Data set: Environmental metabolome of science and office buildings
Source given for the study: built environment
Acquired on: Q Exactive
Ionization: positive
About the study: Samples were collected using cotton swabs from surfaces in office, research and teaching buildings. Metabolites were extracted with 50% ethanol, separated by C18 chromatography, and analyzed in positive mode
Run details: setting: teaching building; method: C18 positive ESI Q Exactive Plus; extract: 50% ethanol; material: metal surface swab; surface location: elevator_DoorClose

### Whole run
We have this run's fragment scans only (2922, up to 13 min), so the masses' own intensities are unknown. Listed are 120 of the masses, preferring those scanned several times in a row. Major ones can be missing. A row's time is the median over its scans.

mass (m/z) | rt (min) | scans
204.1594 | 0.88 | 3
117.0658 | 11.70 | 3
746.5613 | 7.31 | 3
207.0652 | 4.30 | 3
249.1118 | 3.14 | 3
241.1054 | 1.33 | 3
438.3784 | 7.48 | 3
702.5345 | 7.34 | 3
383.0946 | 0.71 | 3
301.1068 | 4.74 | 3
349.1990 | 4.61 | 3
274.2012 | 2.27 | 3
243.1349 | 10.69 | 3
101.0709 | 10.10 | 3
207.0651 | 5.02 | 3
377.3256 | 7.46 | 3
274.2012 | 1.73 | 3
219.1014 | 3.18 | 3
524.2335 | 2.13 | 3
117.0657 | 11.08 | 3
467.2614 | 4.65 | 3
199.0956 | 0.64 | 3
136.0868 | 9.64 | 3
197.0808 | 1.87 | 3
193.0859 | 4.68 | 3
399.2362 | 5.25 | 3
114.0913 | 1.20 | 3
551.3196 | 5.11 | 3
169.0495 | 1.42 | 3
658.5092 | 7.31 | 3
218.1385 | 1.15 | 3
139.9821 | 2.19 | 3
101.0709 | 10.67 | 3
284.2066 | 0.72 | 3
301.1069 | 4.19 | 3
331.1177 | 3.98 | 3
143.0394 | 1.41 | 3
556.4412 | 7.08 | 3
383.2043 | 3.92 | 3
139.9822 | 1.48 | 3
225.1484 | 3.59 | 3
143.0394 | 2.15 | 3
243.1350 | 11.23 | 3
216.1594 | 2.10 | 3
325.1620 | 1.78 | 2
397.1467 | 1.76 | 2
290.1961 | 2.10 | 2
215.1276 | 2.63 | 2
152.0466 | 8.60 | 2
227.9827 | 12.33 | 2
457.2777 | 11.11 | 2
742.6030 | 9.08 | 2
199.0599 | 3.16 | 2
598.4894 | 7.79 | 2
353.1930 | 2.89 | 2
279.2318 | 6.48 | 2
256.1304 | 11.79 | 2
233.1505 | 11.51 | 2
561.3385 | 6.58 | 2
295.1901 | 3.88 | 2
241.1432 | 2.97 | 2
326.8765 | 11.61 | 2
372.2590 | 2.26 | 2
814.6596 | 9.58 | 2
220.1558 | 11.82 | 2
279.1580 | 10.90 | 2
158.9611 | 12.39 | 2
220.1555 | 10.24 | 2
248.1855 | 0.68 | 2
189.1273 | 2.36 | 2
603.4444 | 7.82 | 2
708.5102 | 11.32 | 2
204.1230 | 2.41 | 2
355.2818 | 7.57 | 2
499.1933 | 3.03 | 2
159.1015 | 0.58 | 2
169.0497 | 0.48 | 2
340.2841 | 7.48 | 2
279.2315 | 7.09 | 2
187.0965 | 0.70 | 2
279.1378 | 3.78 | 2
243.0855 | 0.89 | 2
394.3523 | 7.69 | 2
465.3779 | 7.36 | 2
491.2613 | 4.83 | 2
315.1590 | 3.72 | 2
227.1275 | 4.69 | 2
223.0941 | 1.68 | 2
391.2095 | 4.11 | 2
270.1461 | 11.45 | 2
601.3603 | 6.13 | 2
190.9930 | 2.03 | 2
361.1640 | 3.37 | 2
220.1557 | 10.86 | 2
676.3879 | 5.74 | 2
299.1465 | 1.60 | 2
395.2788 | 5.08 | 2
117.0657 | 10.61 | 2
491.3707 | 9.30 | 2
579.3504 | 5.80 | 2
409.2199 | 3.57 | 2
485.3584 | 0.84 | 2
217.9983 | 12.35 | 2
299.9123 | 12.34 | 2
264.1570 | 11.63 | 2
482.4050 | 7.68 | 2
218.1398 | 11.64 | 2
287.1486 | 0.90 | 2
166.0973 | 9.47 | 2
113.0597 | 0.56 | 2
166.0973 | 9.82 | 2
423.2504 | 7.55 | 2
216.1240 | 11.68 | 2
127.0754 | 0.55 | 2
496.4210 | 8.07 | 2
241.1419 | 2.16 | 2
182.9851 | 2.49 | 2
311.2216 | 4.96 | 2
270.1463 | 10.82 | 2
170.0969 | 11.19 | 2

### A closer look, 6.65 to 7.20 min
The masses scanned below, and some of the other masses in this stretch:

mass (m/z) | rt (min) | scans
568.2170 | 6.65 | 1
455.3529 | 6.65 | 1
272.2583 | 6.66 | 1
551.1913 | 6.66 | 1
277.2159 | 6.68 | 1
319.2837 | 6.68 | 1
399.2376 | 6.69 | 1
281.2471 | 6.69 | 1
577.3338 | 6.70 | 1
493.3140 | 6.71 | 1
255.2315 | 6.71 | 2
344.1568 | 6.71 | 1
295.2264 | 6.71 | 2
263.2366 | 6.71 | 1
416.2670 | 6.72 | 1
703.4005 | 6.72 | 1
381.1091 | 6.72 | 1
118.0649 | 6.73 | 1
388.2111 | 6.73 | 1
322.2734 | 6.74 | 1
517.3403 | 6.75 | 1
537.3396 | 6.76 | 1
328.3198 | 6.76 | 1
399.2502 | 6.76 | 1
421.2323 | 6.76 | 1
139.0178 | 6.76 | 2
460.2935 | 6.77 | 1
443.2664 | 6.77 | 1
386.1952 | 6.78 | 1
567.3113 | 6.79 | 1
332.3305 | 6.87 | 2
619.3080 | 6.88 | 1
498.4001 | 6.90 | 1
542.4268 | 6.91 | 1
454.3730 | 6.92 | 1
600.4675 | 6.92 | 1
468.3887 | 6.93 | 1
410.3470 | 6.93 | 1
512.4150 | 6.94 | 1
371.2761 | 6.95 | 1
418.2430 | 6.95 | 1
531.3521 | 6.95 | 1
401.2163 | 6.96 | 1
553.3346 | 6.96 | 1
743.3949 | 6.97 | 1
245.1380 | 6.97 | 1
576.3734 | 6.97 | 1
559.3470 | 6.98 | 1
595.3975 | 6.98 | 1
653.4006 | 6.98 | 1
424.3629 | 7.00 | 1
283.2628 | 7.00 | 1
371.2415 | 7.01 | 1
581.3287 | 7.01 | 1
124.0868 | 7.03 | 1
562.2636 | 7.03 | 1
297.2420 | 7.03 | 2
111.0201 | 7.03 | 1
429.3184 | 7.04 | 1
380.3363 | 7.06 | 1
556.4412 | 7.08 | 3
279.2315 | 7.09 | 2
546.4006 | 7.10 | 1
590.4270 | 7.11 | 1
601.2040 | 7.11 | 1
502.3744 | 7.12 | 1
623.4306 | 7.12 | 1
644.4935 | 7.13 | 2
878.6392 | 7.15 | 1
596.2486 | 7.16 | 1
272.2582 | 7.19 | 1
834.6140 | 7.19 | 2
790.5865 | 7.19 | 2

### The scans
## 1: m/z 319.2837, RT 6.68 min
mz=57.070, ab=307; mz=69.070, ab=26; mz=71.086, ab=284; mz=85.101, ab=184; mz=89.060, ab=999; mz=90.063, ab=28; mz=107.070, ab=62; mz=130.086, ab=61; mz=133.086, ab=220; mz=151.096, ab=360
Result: [M+H]+ of Triethylene Glycol Monododecyl Ether (C18H38O4); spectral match. CCCCCCCCCCCCOCCOCCOCCO Chain, branch and double-bond positions are not determined.
Peak formulas, by exact mass:
  151.096 = C6H15O4+
  107.070 = C4H11O3+
  85.101 = C6H13+
  71.086 = C5H11+
  57.070 = C4H9+

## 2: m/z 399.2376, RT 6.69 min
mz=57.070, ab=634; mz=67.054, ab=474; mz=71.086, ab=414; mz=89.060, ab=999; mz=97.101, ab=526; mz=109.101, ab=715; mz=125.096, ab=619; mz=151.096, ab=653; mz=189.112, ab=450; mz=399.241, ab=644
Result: Candidate ion formulas, none certain: C21H35O7+, score 0.69. Assuming C21H35O7+: fragment formulas: 189.112 C9H17O4+, 151.096 C6H15O4+, 125.096 C8H13O+, 109.101 C8H13+, 97.101 C7H13+, 89.060 C4H9O2+, 71.086 C5H11+, 67.054 C5H7+, 57.070 C4H9+. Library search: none.

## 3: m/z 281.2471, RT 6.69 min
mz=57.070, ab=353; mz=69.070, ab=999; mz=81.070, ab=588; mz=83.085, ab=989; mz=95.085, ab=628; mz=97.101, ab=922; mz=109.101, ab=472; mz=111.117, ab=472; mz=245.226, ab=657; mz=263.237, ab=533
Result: Ion formula C18H33O2+; adduct and structure open. Class: Fatty Acyls.
Peak formulas, by exact mass:
  263.237 = C18H31O+ (H2O lost)
  245.226 = C18H29+ (2 H2O lost)
  111.117 = C8H15+
  109.101 = C8H13+
  97.101 = C7H13+
  95.085 = C7H11+
  83.085 = C6H11+
  81.070 = C6H9+
  69.070 = C5H9+
  57.070 = C4H9+

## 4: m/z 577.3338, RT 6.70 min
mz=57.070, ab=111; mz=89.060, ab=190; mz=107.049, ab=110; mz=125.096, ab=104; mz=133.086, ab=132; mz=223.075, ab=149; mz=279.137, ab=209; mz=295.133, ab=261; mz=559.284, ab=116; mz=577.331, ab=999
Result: Ion formula probably C30H50NaO9+. This scan alone may not settle the call.
Peak formulas, by exact mass:
  577.331 = C30H50NaO9+ precursor
  295.133 = C19H19O3+
  279.137 = C19H19O2+
  223.075 = C15H11O2+
  133.086 = C6H13O3+
  125.096 = C8H13O+
  107.049 = C7H7O+
  89.060 = C4H9O2+
  57.070 = C4H9+

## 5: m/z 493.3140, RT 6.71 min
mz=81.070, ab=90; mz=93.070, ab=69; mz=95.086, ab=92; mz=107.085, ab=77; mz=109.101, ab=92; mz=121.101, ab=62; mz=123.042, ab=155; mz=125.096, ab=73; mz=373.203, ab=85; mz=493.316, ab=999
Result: By mass alone: 125.096 C8H13O+, 121.101 C9H13+, 109.101 C8H13+, 107.085 C8H11+, 95.086 C7H11+, 93.070 C7H9+, 81.070 C6H9+. Candidate ion formulas, none certain: C26H46NaO7+, score 0.08. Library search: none.

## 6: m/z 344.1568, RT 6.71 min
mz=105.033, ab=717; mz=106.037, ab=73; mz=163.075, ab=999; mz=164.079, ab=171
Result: [M+H]+ of C20H22O5; best candidate, uncertain: Di(propylene glycol) dibenzoate, CC(COCC(C)OC(=O)c1ccccc1)OC(=O)c1ccccc1. Class: Benzene and substituted derivatives. The selected precursor is its M+1 isotope peak.

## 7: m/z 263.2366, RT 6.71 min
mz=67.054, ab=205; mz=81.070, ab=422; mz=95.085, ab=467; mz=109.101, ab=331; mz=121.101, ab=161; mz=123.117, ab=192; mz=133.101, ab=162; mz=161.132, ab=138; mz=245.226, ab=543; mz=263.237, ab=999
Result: Ion formula C18H31O+; adduct and structure open. Class: Fatty Acyls.
Peak formulas, by exact mass:
  263.237 = C18H31O+ precursor
  245.226 = C18H29+ (H2O lost)
  161.132 = C12H17+
  133.101 = C10H13+
  123.117 = C9H15+
  121.101 = C9H13+
  109.101 = C8H13+
  95.085 = C7H11+
  81.070 = C6H9+
  67.054 = C5H7+

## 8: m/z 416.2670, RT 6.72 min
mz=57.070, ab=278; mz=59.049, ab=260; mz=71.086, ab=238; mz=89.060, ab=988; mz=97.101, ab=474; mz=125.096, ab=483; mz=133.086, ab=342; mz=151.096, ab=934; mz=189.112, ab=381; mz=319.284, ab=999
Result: [M+NH4]+ of C18H38O7S; a weak lead is 2-[2-(2-dodecoxyethoxy)ethoxy]ethyl hydrogen sulfate, CCCCCCCCCCCCOCCOCCOCCOS(=O)(=O)O or something close to it. Class: Organic sulfuric acids and derivatives.
Peak formulas, by exact mass:
  319.284 = C18H39O4+ (H3NO3S lost)
  189.112 = C9H17O4+
  151.096 = C6H15O4+
  133.086 = C6H13O3+
  125.096 = C8H13O+
  97.101 = C7H13+
  89.060 = C4H9O2+
  71.086 = C5H11+
  59.049 = C3H7O+
  57.070 = C4H9+

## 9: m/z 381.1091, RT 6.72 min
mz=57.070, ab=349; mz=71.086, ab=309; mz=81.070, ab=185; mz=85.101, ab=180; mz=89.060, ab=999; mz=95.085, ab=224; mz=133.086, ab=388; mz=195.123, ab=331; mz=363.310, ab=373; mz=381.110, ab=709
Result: By mass alone: 133.086 C6H13O3+, 95.085 C7H11+, 89.060 C4H9O2+, 85.101 C6H13+, 81.070 C6H9+, 71.086 C5H11+, 57.070 C4H9+. No formula scored well. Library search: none.

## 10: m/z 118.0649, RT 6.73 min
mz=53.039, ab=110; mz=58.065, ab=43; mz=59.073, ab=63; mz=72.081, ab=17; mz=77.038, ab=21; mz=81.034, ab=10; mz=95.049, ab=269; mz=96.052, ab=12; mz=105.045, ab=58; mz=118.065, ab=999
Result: Ion formula probably C8H8N+.

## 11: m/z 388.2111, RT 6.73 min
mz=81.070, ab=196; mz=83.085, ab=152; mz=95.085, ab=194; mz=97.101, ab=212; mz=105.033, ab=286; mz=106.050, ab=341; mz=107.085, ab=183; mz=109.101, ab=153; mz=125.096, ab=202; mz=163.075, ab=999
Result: Ion formula C22H30NO5+; adduct and structure open.
Peak formulas, by exact mass:
  163.075 = C10H11O2+
  125.096 = C8H13O+
  109.101 = C8H13+
  107.085 = C8H11+
  105.033 = C7H5O+
  97.101 = C7H13+
  95.085 = C7H11+
  83.085 = C6H11+
  81.070 = C6H9+

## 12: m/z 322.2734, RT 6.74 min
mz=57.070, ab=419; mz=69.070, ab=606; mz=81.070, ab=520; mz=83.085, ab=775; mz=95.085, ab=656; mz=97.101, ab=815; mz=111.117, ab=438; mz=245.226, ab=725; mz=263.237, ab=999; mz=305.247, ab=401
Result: Ion formula C20H36NO2+; adduct and structure open.
Peak formulas, by exact mass:
  305.247 = C20H33O2+ (NH3 lost)
  263.237 = C18H31O+ (C2H5NO lost)
  245.226 = C18H29+ (C2H7NO2 lost)
  111.117 = C8H15+
  97.101 = C7H13+
  95.085 = C7H11+
  83.085 = C6H11+
  81.070 = C6H9+
  69.070 = C5H9+
  57.070 = C4H9+

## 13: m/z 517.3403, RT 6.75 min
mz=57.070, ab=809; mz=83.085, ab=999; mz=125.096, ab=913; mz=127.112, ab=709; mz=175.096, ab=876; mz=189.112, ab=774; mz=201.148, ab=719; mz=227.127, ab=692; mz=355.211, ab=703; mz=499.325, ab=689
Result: By mass alone: 127.112 C8H15O+, 125.096 C8H13O+, 83.085 C6H11+, 57.070 C4H9+. No formula scored well. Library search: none.

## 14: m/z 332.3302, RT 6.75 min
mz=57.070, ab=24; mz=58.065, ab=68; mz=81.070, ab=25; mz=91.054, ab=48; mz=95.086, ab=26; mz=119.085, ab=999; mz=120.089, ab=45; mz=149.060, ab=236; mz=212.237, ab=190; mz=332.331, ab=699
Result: [M]+ of C23H42N; probably dodecyl-[(4-ethylphenyl)methyl]-dimethylazanium, CCCCCCCCCCCC[N+](C)(C)Cc1ccc(CC)cc1 or a near isomer. Class: Benzene and substituted derivatives.
Peak formulas, by exact mass:
  332.331 = C23H42N+ precursor
  212.237 = C14H30N+
  119.085 = C9H11+
  91.054 = C7H7+
  58.065 = C3H8N+

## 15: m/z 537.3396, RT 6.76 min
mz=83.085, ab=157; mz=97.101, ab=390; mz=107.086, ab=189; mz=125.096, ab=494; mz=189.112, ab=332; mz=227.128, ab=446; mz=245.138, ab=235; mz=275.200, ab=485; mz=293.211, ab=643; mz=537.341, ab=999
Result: [M+Na]+ of C28H50O8; best candidate, uncertain: CC(C)(C)CC(C)(C)c1ccc(OCCOCCOCCOCCOCCOCCOCCO)cc1. This ion alone may not settle the call.
Peak formulas, by exact mass:
  537.341 = C28H50NaO8+ precursor
  293.211 = C18H29O3+
  275.200 = C18H27O2+
  245.138 = C12H21O5+
  227.128 = C12H19O4+
  189.112 = C9H17O4+
  125.096 = C8H13O+
  107.086 = C8H11+
  97.101 = C7H13+
  83.085 = C6H11+

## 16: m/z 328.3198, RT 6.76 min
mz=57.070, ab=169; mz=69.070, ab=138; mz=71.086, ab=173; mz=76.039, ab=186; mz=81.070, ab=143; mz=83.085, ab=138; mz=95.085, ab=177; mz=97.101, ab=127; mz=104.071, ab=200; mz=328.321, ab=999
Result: Likely formula C20H41NO2 ([M+H]+, ion C20H42NO2+).
Peak formulas, by exact mass:
  328.321 = C20H42NO2+ precursor
  104.071 = C4H10NO2+
  97.101 = C7H13+
  95.085 = C7H11+
  83.085 = C6H11+
  81.070 = C6H9+
  76.039 = C2H6NO2+
  71.086 = C5H11+
  69.070 = C5H9+
  57.070 = C4H9+

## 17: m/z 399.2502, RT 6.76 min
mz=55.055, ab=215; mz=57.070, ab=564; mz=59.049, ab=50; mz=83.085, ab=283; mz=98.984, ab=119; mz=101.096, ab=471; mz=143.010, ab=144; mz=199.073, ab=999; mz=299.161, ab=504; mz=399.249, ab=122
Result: Likely Tri(butoxyethyl)phosphate, CCCCOCCOP(=O)(OCCOCCCC)OCCOCCCC (C18H39O7P, [M+H]+). Class: Organic phosphoric acids and derivatives.
Possible structures for C18H39O7P [M+H]+ (probability):
  Tri(butoxyethyl)phosphate, CCCCOCCOP(=O)(OCCOCCCC)OCCOCCCC: 80%
  none of these: 20%
Peak formulas, by exact mass:
  399.249 = C18H40O7P+ precursor
  299.161 = C12H28O6P+ (piece *OP(=O)(OCCOCCCC)OCCOCCCC)
  199.073 = C6H16O5P+
  143.010 = C2H8O5P+
  101.096 = C6H13O+ (piece *CCOCCCC)
  98.984 = H4O4P+
  83.085 = C6H11+
  59.049 = C3H7O+
  57.070 = C4H9+ (piece *CCCC)
  55.055 = C4H7+

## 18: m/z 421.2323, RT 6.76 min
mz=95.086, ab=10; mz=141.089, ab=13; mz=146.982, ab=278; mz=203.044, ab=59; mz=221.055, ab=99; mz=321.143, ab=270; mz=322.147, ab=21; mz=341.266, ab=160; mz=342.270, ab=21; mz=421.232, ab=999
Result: Likely formula C18H39O7P ([M+Na]+, ion C18H39NaO7P+).
Possible structures for C18H39O7P [M+Na]+ (probability):
  Tri(butoxyethyl)phosphate, CCCCOCCOP(=O)(OCCOCCCC)OCCOCCCC: 17%
  none of these: 83%
Peak formulas, by exact mass:
  421.232 = C18H39NaO7P+ precursor
  341.266 = C18H38NaO4+ (HPO3 lost)
  321.143 = C12H27NaO6P+
  221.055 = C6H15NaO5P+
  203.044 = C6H13NaO4P+
  146.982 = C2H5NaO4P+
  141.089 = C6H14NaO2+

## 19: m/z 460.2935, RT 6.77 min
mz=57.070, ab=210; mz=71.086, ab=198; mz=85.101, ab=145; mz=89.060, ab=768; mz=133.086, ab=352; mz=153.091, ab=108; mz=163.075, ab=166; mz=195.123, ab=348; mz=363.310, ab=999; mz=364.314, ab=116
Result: [M+NH4]+ of C20H42O8S; a weak lead is CCCCCCCCCCCCOCCOCCOCCOCCOS(=O)(=O)O or something close to it. Class: Organic sulfuric acids and derivatives.
Peak formulas, by exact mass:
  363.310 = C20H43O5+ (H3NO3S lost)
  195.123 = C8H19O5+
  163.075 = C10H11O2+
  153.091 = C9H13O2+
  133.086 = C6H13O3+
  89.060 = C4H9O2+
  85.101 = C6H13+
  71.086 = C5H11+
  57.070 = C4H9+

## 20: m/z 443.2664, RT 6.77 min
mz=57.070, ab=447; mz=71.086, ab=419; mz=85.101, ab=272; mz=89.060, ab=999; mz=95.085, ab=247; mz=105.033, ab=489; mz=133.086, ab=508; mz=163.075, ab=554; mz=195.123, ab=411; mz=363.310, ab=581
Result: Elutes with scan 19, and the two masses fit one molecule, C20H42O8S, as [M+NH4]+ there and [M+H]+ here. The ion is then C20H43O8S+.
Possible structures for C20H42O8S [M+H]+ (probability):
  CCCCCCCCCCCCOCCOCCOCCOCCOS(=O)(=O)O: 52%
  none of these: 48%
Peak formulas, by exact mass:
  363.310 = C20H43O5+ (SO3 lost)
  195.123 = C8H19O5+
  163.075 = C10H11O2+
  133.086 = C6H13O3+
  105.033 = C7H5O+
  95.085 = C7H11+
  89.060 = C4H9O2+
  85.101 = C6H13+
  71.086 = C5H11+
  57.070 = C4H9+

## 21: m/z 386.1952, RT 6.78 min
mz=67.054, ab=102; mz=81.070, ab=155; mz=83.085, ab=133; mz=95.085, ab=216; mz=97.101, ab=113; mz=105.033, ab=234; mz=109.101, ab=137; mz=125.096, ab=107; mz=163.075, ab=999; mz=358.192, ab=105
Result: Candidate ion formulas, none certain: C22H28NO5+, score 0.51. Assuming C22H28NO5+: fragments: 163.075 C10H11O2+, 125.096 C8H13O+, 109.101 C8H13+, 105.033 C7H5O+, 97.101 C7H13+, 95.085 C7H11+, 83.085 C6H11+, 81.070 C6H9+, 67.054 C5H7+. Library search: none.

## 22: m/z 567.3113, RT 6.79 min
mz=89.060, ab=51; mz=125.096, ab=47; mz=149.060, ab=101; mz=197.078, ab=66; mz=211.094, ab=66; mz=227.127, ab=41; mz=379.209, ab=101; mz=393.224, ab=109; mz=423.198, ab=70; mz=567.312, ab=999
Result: Ion formula probably C28H48NaO10+.
Peak formulas, by exact mass:
  567.312 = C28H48NaO10+ precursor
  423.198 = C20H32NaO8+
  393.224 = C20H34NaO6+
  379.209 = C19H32NaO6+
  227.127 = C12H19O4+
  211.094 = C9H16NaO4+
  197.078 = C8H14NaO4+
  149.060 = C9H9O2+
  125.096 = C8H13O+
  89.060 = C4H9O2+

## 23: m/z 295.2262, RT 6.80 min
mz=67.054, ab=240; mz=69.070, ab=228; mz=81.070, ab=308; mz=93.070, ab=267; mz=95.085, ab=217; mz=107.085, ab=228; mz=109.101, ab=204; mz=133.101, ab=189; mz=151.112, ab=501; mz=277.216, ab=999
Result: Likely formula C18H30O3 ([M+H]+, ion C18H31O3+). Class: Fatty Acyls.
Peak formulas, by exact mass:
  277.216 = C18H29O2+ (H2O lost)
  151.112 = C10H15O+
  133.101 = C10H13+
  109.101 = C8H13+
  107.085 = C8H11+
  95.085 = C7H11+
  93.070 = C7H9+
  81.070 = C6H9+
  69.070 = C5H9+
  67.054 = C5H7+

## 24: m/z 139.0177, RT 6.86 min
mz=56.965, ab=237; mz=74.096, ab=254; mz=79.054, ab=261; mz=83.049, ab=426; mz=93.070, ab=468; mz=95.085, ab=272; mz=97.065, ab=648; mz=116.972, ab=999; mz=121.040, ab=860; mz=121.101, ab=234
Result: No formula scored well. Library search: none.

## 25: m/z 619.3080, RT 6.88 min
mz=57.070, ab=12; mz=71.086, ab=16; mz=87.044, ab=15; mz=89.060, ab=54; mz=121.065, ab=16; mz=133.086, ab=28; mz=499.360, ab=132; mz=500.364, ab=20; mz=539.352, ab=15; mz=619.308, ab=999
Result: Precursor loses SO3 to 539.352. By mass alone: 133.086 C6H13O3+, 121.065 C8H9O+, 89.060 C4H9O2+, 87.044 C4H7O2+, 71.086 C5H11+, 57.070 C4H9+. No formula scored well. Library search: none.

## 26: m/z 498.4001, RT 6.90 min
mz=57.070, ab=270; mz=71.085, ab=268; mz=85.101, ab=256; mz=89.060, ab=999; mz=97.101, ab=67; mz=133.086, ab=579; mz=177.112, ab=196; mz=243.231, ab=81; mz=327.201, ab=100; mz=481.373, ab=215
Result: Likely formula C25H52O8 ([M+NH4]+, ion C25H56NO8+). Class: Organooxygen compounds.
Possible structures for C25H52O8 [M+NH4]+ (probability):
  CCCCCCCCCCCOCCOCCOCCOCCOCCOCCOCCO: 47%
  none of these: 53%
Peak formulas, by exact mass:
  481.373 = C25H53O8+ (NH3 lost)
  327.201 = C14H31O8+
  243.231 = C15H31O2+
  177.112 = C8H17O4+
  133.086 = C6H13O3+
  97.101 = C7H13+
  89.060 = C4H9O2+
  85.101 = C6H13+
  71.085 = C5H11+
  57.070 = C4H9+

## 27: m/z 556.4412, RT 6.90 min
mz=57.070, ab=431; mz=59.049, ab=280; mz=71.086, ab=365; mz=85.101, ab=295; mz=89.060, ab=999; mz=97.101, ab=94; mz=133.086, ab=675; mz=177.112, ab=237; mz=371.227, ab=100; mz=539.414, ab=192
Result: [M+NH4]+ of C28H58O9; probably Octaethylene glycol monododecyl ether, CCCCCCCCCCCCOCCOCCOCCOCCOCCOCCOCCOCCO or a near isomer. Class: Organooxygen compounds.
Peak formulas, by exact mass:
  539.414 = C28H59O9+ (NH3 lost)
  371.227 = C16H35O9+
  177.112 = C8H17O4+
  133.086 = C6H13O3+
  97.101 = C7H13+
  89.060 = C4H9O2+
  85.101 = C6H13+
  71.086 = C5H11+
  59.049 = C3H7O+
  57.070 = C4H9+

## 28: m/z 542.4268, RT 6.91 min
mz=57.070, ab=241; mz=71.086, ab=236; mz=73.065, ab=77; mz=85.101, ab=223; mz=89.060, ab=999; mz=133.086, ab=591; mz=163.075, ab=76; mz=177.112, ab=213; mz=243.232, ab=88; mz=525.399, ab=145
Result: [M+NH4]+ of C27H56O9; a weak lead is CCCCCCCCCCCOCCOCCOCCOCCOCCOCCOCCOCCO or something close to it.
Peak formulas, by exact mass:
  525.399 = C27H57O9+ (NH3 lost)
  243.232 = C15H31O2+
  177.112 = C8H17O4+
  163.075 = C10H11O2+
  133.086 = C6H13O3+
  89.060 = C4H9O2+
  85.101 = C6H13+
  73.065 = C4H9O+
  71.086 = C5H11+
  57.070 = C4H9+

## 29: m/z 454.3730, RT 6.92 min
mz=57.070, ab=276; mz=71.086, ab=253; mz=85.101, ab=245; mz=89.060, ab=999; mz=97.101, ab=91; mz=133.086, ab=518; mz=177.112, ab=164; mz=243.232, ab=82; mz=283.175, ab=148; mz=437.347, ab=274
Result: [M+NH4]+ of C23H48O7; a weak lead is CCCCCCCCCCCOCCOCCOCCOCCOCCOCCO or something close to it. Class: Organooxygen compounds.
Peak formulas, by exact mass:
  437.347 = C23H49O7+ (NH3 lost)
  283.175 = C12H27O7+
  243.232 = C15H31O2+
  177.112 = C8H17O4+
  133.086 = C6H13O3+
  97.101 = C7H13+
  89.060 = C4H9O2+
  85.101 = C6H13+
  71.086 = C5H11+
  57.070 = C4H9+

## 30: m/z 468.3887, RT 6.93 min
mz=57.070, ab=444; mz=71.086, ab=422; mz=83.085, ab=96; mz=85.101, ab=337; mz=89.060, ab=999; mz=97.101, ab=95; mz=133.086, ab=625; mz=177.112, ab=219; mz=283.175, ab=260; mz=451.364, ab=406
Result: [M+NH4]+ of C24H50O7; a weak lead is Hexaethylene glycol monododecyl ether, CCCCCCCCCCCCOCCOCCOCCOCCOCCOCCO or something close to it. Class: Organooxygen compounds.
Peak formulas, by exact mass:
  451.364 = C24H51O7+ (NH3 lost)
  283.175 = C12H27O7+
  97.101 = C7H13+
  85.101 = C6H13+
  83.085 = C6H11+
  71.086 = C5H11+
  57.070 = C4H9+

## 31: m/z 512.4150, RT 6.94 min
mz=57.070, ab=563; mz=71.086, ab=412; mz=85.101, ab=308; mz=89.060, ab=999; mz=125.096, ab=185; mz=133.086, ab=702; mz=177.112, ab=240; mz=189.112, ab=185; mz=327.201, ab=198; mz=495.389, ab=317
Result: Ion formula C26H58NO8+; adduct and structure open. Class: Organooxygen compounds.
Peak formulas, by exact mass:
  495.389 = C26H55O8+ (NH3 lost)
  327.201 = C14H31O8+
  189.112 = C9H17O4+
  177.112 = C8H17O4+
  133.086 = C6H13O3+
  125.096 = C8H13O+
  89.060 = C4H9O2+
  85.101 = C6H13+
  71.086 = C5H11+
  57.070 = C4H9+

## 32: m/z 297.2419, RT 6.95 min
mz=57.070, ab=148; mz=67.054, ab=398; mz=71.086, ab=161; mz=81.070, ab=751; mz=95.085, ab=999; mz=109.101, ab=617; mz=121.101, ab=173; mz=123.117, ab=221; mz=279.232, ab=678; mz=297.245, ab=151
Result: Ion formula C18H33O3+; adduct and structure open.
Peak formulas, by exact mass:
  297.245 = C18H33O3+ precursor
  279.232 = C18H31O2+ (H2O lost)
  123.117 = C9H15+
  121.101 = C9H13+
  109.101 = C8H13+
  95.085 = C7H11+
  81.070 = C6H9+
  71.086 = C5H11+
  67.054 = C5H7+
  57.070 = C4H9+

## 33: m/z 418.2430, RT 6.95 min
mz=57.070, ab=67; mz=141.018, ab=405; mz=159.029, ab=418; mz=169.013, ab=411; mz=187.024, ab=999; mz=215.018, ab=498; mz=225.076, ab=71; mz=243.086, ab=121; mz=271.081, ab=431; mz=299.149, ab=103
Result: Likely formula C20H32O8 ([M+NH4]+, ion C20H36NO8+). Class: Carboxylic acids and derivatives.
Peak formulas, by exact mass:
  299.149 = C15H23O6+
  243.086 = C11H15O6+
  225.076 = C11H13O5+
  215.018 = C8H7O7+
  187.024 = C7H7O6+
  169.013 = C7H5O5+
  159.029 = C6H7O5+
  141.018 = C6H5O4+
  57.070 = C4H9+

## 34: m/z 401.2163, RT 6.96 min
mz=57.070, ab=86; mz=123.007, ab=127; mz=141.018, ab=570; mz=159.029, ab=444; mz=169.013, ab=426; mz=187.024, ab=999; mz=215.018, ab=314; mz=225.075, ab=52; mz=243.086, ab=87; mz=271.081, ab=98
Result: Appears at about the same time as scan 33, and the two masses fit one molecule, C20H32O8, as [M+NH4]+ there and [M+H]+ here. The ion is then C20H33O8+.
Peak formulas, by exact mass:
  271.081 = C12H15O7+
  243.086 = C11H15O6+
  225.075 = C11H13O5+
  215.018 = C8H7O7+
  187.024 = C7H7O6+
  169.013 = C7H5O5+
  159.029 = C6H7O5+
  141.018 = C6H5O4+
  57.070 = C4H9+

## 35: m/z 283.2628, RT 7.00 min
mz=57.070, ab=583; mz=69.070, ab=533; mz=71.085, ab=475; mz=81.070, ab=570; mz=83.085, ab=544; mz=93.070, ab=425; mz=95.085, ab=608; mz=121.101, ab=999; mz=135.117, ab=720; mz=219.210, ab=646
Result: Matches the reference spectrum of FA 18:1: C18H34O2, ion [M+H]+. Class: fatty acid.
Peak formulas, by exact mass:
  219.210 = C16H27+
  135.117 = C10H15+
  121.101 = C9H13+
  95.085 = C7H11+
  93.070 = C7H9+
  83.085 = C6H11+
  81.070 = C6H9+
  71.085 = C5H11+
  69.070 = C5H9+
  57.070 = C4H9+

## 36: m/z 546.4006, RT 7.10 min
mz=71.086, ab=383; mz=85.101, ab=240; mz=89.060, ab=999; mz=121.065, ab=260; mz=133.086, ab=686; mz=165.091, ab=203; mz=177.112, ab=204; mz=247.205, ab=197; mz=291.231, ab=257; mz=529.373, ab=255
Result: Ion formula C29H56NO8+; adduct and structure open. Class: Benzene and substituted derivatives.
Peak formulas, by exact mass:
  529.373 = C29H53O8+ (NH3 lost)
  291.231 = C19H31O2+
  247.205 = C17H27O+
  165.091 = C10H13O2+
  121.065 = C8H9O+
  85.101 = C6H13+
  71.086 = C5H11+

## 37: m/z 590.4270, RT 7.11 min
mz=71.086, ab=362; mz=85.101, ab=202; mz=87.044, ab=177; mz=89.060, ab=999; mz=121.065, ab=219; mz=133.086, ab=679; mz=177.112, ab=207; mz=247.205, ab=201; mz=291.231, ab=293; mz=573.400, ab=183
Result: Ion formula probably C31H60NO9+.
Peak formulas, by exact mass:
  573.400 = C31H57O9+ (NH3 lost)
  291.231 = C19H31O2+
  247.205 = C17H27O+
  121.065 = C8H9O+
  87.044 = C4H7O2+
  85.101 = C6H13+
  71.086 = C5H11+

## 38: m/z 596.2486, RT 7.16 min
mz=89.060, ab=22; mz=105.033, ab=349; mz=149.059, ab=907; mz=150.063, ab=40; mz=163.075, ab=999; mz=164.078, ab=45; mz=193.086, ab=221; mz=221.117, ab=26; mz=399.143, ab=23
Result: Likely formula C32H34O10 ([M+NH4]+, ion C32H38NO10+).
Peak formulas, by exact mass:
  193.086 = C11H13O3+
  163.075 = C10H11O2+
  149.059 = C9H9O2+
  105.033 = C7H5O+

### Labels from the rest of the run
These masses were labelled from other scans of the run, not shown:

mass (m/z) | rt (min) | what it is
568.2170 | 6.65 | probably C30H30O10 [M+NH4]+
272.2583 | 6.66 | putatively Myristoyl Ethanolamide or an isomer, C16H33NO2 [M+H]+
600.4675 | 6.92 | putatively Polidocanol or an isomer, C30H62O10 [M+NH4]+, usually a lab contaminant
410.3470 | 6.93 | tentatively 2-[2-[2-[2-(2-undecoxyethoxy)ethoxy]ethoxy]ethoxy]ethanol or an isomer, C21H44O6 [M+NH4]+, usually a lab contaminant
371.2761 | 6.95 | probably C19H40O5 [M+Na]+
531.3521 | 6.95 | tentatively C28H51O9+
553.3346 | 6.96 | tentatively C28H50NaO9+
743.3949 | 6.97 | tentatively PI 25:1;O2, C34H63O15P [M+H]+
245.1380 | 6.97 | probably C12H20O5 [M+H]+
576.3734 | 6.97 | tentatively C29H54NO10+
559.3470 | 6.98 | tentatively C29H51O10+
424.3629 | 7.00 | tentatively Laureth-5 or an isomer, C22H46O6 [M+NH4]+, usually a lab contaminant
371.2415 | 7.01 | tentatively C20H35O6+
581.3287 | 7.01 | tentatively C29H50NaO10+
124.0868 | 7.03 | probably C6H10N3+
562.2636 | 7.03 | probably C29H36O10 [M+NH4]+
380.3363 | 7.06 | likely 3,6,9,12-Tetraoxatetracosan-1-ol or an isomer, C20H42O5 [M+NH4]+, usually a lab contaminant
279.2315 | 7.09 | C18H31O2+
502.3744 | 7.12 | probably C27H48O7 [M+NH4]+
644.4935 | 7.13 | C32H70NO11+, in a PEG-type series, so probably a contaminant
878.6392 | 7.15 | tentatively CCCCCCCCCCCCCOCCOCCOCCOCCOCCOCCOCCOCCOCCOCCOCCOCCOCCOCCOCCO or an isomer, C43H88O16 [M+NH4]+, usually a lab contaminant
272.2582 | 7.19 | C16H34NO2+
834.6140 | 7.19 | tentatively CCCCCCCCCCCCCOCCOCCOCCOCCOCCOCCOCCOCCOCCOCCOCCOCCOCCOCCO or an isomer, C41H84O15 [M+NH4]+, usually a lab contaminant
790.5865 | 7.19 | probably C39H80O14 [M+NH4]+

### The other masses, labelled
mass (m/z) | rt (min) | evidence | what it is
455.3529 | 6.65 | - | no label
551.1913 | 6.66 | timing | probably [M+H]+ of the molecule that gives 568.2170 (C30H30O10)
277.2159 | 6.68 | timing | probably [M+H-H2O]+ of the molecule that gives 295.2264 (C18H30O3)
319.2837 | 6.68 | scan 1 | putatively Triethylene Glycol Monododecyl Ether or an isomer, C18H38O4 [M+H]+, usually a lab contaminant
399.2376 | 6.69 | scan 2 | no label
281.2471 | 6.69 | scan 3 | C18H33O2+
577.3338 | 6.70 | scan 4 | tentatively C30H50NaO9+
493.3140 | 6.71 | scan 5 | no label
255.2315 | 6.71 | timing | probably [M+H-NH3]+ of the molecule that gives 272.2583 (putatively Myristoyl Ethanolamide or an isomer)
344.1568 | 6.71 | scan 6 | perhaps an isotope peak of C20H23O5+
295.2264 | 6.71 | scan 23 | probably C18H30O3 [M+H]+
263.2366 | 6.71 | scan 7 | C18H31O+
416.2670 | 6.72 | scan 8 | tentatively 2-[2-(2-dodecoxyethoxy)ethoxy]ethyl hydrogen sulfate or an isomer, C18H38O7S [M+NH4]+, usually a lab contaminant
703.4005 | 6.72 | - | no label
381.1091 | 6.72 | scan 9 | no label
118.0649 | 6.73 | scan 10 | tentatively C8H8N+
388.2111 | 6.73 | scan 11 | C22H30NO5+
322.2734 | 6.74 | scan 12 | C20H36NO2+
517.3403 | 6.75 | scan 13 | no label
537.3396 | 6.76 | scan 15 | tentatively CC(C)(C)CC(C)(C)c1ccc(OCCOCCOCCOCCOCCOCCOCCO)cc1, C28H50O8 [M+Na]+, usually a lab contaminant
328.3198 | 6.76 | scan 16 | probably C20H41NO2 [M+H]+
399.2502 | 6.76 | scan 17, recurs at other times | likely Tri(butoxyethyl)phosphate, C18H39O7P [M+H]+, usually a lab contaminant (perhaps background, or a peak's tail)
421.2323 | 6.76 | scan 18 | probably C18H39O7P [M+Na]+
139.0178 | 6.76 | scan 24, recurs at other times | no label (perhaps background, or a peak's tail)
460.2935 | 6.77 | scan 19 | tentatively CCCCCCCCCCCCOCCOCCOCCOCCOS(=O)(=O)O or an isomer, C20H42O8S [M+NH4]+, usually a lab contaminant
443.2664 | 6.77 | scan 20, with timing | probably [M+H]+ of the molecule that gives 460.2935 (tentatively CCCCCCCCCCCCOCCOCCOCCOCCOS(=O)(=O)O or an isomer), usually a lab contaminant
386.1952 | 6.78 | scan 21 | no label
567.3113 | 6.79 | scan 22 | tentatively C28H48NaO10+
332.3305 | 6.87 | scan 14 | likely dodecyl-[(4-ethylphenyl)methyl]-dimethylazanium or an isomer, C23H42N [M]+, usually a lab contaminant
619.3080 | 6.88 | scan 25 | no label
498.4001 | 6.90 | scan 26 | probably C25H52O8 [M+NH4]+
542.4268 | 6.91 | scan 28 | tentatively CCCCCCCCCCCOCCOCCOCCOCCOCCOCCOCCOCCO or an isomer, C27H56O9 [M+NH4]+, usually a lab contaminant
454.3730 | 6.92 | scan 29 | tentatively CCCCCCCCCCCOCCOCCOCCOCCOCCOCCO or an isomer, C23H48O7 [M+NH4]+, usually a lab contaminant
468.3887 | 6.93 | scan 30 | tentatively Hexaethylene glycol monododecyl ether or an isomer, C24H50O7 [M+NH4]+, usually a lab contaminant
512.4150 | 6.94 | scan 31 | C26H58NO8+, in a PEG-type series, so probably a contaminant
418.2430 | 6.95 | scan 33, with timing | probably [M+NH4]+ of the molecule that gives 401.2163 (C20H32O8)
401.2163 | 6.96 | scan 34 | probably C20H32O8 [M+H]+
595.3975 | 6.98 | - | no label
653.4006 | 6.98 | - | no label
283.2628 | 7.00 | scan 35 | putatively FA 18:1, C18H34O2 [M+H]+
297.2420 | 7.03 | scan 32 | C18H33O3+
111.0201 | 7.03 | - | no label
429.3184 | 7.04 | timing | probably [M+Na]+ of the molecule that gives 424.3629 (tentatively Laureth-5 or an isomer), usually a lab contaminant
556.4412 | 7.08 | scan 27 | likely Octaethylene glycol monododecyl ether or an isomer, C28H58O9 [M+NH4]+, usually a lab contaminant
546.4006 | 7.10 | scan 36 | C29H56NO8+
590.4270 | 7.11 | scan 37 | tentatively C31H60NO9+
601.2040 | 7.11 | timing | probably [M+Na]+ of the molecule that gives 596.2486 (C32H34O10)
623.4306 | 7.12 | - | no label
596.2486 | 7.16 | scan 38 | probably C32H34O10 [M+NH4]+

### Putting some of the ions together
- At 6.65 min, 2 masses probably come from one molecule, C30H30O10: 568.2170 [M+NH4]+ and 551.1913 [M+H]+.
- At 6.66 min, 2 masses probably come from one molecule, putatively Myristoyl Ethanolamide or an isomer (C16H33NO2): 272.2583 [M+H]+ and 255.2315 [M+H-NH3]+.
- At 6.71 min, 2 masses probably come from one molecule, C18H30O3: 295.2264 [M+H]+ and 277.2159 [M+H-H2O]+.
- At 6.77 min, 2 masses probably come from one molecule, tentatively CCCCCCCCCCCCOCCOCCOCCOCCOS(=O)(=O)O or an isomer (C20H42O8S), usually a lab contaminant: 460.2935 [M+NH4]+ and 443.2664 [M+H]+.
- At 6.96 min, 2 masses probably come from one molecule, C20H32O8: 401.2163 [M+H]+ and 418.2430 [M+NH4]+.
- At 7.00 min, 2 masses probably come from one molecule, tentatively Laureth-5 or an isomer (C22H46O6), usually a lab contaminant: 424.3629 [M+NH4]+ and 429.3184 [M+Na]+.
- At 7.16 min, 2 masses probably come from one molecule, C32H34O10: 596.2486 [M+NH4]+ and 601.2040 [M+Na]+.